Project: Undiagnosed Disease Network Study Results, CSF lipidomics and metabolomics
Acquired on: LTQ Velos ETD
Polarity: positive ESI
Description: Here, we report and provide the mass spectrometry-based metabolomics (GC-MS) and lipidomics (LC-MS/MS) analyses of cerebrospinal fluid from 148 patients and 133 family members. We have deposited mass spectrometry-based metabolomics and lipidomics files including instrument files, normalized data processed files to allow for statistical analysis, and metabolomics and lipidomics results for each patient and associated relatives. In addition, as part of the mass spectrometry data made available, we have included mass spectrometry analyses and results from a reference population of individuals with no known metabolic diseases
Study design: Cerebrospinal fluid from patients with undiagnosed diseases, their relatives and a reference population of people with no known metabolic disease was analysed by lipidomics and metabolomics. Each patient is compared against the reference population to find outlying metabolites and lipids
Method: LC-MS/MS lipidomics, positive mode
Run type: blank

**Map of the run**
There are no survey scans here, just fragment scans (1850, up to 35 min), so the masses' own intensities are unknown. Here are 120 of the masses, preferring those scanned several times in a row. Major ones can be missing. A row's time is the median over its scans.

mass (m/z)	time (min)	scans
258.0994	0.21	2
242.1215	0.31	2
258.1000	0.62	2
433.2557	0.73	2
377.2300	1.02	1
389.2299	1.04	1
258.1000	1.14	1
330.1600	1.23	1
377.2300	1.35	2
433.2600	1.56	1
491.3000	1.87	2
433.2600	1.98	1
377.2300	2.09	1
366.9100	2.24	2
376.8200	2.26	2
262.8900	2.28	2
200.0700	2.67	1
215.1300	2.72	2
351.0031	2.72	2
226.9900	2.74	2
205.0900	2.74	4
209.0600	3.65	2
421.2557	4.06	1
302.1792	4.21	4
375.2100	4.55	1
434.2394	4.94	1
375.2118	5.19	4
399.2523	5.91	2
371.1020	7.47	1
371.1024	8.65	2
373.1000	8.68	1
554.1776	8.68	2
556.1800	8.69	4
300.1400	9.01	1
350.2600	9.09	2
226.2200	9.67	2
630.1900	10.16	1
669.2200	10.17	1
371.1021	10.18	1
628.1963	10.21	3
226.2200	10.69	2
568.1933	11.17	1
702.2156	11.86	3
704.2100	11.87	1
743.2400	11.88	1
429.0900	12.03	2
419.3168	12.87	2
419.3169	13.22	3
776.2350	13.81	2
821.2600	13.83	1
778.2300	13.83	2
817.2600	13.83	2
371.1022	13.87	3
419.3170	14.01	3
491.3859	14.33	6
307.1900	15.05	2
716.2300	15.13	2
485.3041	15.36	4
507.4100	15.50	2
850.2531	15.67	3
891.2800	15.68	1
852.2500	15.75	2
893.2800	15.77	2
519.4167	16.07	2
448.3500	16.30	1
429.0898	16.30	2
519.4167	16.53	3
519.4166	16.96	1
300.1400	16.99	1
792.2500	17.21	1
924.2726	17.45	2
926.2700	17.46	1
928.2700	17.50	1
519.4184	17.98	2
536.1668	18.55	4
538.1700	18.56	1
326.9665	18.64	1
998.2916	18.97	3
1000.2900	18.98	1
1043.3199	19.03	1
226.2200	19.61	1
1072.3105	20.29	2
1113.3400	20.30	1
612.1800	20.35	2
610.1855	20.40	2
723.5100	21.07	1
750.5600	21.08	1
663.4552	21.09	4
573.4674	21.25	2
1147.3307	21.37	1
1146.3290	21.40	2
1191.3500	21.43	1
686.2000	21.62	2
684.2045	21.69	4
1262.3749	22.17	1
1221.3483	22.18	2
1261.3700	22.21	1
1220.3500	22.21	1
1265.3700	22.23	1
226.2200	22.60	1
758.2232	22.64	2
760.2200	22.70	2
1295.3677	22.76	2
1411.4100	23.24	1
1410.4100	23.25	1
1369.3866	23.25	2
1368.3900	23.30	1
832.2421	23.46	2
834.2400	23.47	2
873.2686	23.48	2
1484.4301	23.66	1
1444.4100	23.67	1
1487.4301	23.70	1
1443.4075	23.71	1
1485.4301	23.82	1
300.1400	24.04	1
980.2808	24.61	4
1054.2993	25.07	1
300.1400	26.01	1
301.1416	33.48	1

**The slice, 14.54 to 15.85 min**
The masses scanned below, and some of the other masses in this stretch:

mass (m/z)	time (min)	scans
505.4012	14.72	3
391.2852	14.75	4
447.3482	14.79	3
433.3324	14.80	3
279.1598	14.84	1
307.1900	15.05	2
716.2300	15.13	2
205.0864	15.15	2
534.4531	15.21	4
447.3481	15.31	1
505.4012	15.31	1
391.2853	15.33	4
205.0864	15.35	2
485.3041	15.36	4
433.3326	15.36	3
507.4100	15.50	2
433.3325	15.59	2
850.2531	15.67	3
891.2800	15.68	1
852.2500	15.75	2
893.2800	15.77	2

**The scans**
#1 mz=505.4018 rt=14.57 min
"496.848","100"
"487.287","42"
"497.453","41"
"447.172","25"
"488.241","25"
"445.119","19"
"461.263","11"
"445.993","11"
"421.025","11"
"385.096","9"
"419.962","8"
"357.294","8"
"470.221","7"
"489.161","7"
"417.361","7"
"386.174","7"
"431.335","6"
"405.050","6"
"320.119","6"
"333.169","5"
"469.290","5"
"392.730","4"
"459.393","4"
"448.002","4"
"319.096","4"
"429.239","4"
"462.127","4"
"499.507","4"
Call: Best ion formula, uncertain: C30H53N2O4+. A better scan would help confirm this. Much of the strong signal is not assigned to this ion.

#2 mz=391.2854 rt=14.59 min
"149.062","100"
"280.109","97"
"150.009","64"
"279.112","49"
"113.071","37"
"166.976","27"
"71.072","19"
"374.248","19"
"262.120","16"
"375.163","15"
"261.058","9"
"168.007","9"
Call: Best ion formula, uncertain: C24H39O4+. Much of the strong signal is not assigned to this ion.

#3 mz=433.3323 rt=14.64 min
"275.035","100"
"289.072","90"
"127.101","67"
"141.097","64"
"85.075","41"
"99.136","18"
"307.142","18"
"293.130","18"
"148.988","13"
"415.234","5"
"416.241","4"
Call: Best ion formula, uncertain: C27H45O4+. A better scan would help confirm this. Much of the strong signal is not assigned to this ion.

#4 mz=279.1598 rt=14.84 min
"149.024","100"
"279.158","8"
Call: C16H23O4+; most likely C16H22O4 as [M+H]+. No structure assigned. Likely class: Benzene and substituted derivatives.
Candidates for C16H22O4 [M+H]+, with the chance of each:
26% Dibutyl phthalate, CCCCOC(=O)c1ccccc1C(=O)OCCCC
6% Octyl hydrogen phthalate, CCCCCCCCOC(=O)c1ccccc1C(=O)O
6% Diisobutyl phthalate, CC(C)COC(=O)c1ccccc1C(=O)OCC(C)C
62% something else
Peak assignments:
149.024 = C8H5O3+
279.158 = precursor

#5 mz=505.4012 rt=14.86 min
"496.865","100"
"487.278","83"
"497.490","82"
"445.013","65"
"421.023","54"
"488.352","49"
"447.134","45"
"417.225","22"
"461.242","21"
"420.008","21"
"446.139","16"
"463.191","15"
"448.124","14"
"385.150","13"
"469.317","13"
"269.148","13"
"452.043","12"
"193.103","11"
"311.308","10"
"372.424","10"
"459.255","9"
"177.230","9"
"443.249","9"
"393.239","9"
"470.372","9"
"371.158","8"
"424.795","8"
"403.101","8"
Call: Best ion formula, uncertain: C30H53N2O4+. A better scan would help confirm this. Much of the strong signal is not assigned to this ion.

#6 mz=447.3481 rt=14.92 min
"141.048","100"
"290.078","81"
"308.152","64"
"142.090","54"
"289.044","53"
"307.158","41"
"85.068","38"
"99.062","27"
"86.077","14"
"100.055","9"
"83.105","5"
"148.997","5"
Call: Best ion formula, uncertain: C28H47O4+. Much of the strong signal is not assigned to this ion.

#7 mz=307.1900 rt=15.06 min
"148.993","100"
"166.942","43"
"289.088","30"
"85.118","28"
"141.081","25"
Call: Ion formula C18H27O4+; adduct and structure open. A better scan would help confirm this. Much of the strong signal is not assigned to this ion.

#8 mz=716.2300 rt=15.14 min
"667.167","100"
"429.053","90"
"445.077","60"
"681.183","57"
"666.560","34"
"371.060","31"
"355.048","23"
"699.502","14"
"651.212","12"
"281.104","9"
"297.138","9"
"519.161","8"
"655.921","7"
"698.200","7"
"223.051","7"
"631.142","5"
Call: Likely siloxane background ion. A better scan would help confirm this.

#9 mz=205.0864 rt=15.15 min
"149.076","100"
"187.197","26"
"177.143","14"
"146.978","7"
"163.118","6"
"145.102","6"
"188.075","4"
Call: Best ion formula, uncertain: C12H13O3+. A better scan would help confirm this. Much of the strong signal is not assigned to this ion.

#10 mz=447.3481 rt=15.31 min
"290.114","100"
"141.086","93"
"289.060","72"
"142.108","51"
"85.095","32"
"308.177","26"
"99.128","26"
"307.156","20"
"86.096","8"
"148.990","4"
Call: Best ion formula, uncertain: C28H47O4+. A better scan would help confirm this. Much of the strong signal is not assigned to this ion.

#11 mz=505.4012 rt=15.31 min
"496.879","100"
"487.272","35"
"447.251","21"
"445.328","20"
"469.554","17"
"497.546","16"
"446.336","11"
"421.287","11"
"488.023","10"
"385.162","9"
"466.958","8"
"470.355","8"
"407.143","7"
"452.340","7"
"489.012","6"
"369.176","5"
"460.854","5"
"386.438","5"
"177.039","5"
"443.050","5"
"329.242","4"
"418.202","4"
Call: Best ion formula, uncertain: C30H53N2O4+. A better scan would help confirm this. Much of the strong signal is not assigned to this ion.

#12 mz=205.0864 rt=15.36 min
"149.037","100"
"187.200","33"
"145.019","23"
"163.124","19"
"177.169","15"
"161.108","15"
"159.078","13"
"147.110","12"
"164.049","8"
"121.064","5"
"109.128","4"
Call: Best ion formula, uncertain: C12H13O3+. A better scan would help confirm this. Much of the strong signal is not assigned to this ion.

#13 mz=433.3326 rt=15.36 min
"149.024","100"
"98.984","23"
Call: Best ion formula, uncertain: C27H45O4+.
Candidates for C27H44O4 [M+H]+, with the chance of each:
16% 2-O-decyl 1-O-nonyl benzene-1,2-dicarboxylate, CCCCCCCCCCOC(=O)c1ccccc1C(=O)OCCCCCCCCC
84% something else
Peak assignments:
149.024 = C8H5O3+

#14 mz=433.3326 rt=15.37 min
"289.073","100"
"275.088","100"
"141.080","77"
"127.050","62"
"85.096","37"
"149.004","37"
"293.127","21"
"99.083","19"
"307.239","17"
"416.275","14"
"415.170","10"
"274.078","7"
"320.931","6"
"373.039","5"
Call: Best ion formula, uncertain: C27H45O4+. A better scan would help confirm this. Much of the strong signal is not assigned to this ion.

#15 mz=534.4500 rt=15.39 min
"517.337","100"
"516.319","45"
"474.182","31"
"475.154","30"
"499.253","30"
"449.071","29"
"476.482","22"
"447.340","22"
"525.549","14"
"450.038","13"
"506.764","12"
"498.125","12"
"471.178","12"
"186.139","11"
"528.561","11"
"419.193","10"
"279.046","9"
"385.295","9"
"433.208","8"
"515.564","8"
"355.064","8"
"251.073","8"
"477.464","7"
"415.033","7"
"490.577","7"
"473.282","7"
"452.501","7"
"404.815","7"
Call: Best ion formula, uncertain: C33H60NO4+. A better scan would help confirm this. Much of the strong signal is not assigned to this ion.

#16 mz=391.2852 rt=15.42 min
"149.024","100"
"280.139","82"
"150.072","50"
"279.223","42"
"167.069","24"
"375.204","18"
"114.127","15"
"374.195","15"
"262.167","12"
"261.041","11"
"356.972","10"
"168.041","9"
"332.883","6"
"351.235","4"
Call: Best ion formula, uncertain: C24H39O4+. Much of the strong signal is not assigned to this ion.

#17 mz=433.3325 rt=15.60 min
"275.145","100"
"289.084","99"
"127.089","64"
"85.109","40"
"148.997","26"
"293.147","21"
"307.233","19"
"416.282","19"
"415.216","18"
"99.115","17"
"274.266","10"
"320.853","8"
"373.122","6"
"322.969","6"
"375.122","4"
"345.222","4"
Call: Best ion formula, uncertain: C27H45O4+. Much of the strong signal is not assigned to this ion.

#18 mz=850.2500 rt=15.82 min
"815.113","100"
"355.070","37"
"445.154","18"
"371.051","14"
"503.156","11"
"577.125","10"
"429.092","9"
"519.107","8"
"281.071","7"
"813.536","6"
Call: Likely siloxane background ion. A better scan would help confirm this.

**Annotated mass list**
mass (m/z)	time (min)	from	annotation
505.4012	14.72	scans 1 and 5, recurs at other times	tentatively C30H53N2O4+ (the spectrum may be mixed) (perhaps background, or a peak's tail)
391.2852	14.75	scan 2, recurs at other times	tentatively C24H39O4+ (the spectrum may be mixed) (perhaps background, or a peak's tail)
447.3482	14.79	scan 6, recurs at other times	tentatively C28H47O4+ (the spectrum may be mixed) (perhaps background, or a peak's tail)
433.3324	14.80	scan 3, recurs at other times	tentatively C27H45O4+ (the spectrum may be mixed) (perhaps background, or a peak's tail)
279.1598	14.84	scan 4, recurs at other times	probably C16H22O4 [M+H]+ (perhaps background, or a peak's tail)
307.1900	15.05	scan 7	probably C18H27O4+ (the spectrum may be mixed)
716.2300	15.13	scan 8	probably a siloxane background ion
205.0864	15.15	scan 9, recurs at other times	tentatively C12H13O3+ (the spectrum may be mixed) (perhaps background, or a peak's tail)
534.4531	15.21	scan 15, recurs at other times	tentatively C33H60NO4+ (the spectrum may be mixed) (perhaps background, or a peak's tail)
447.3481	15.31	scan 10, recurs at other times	tentatively C28H47O4+ (the spectrum may be mixed) (perhaps background, or a peak's tail)
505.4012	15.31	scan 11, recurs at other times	tentatively C30H53N2O4+ (the spectrum may be mixed) (perhaps background, or a peak's tail)
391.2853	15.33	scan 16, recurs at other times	tentatively C24H39O4+ (the spectrum may be mixed) (perhaps background, or a peak's tail)
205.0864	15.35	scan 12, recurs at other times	tentatively C12H13O3+ (the spectrum may be mixed) (perhaps background, or a peak's tail)
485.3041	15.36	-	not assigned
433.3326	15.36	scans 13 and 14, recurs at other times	tentatively C27H45O4+ (perhaps background, or a peak's tail)
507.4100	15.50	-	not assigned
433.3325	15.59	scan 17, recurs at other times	tentatively C27H45O4+ (the spectrum may be mixed) (perhaps background, or a peak's tail)
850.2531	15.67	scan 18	probably a siloxane background ion
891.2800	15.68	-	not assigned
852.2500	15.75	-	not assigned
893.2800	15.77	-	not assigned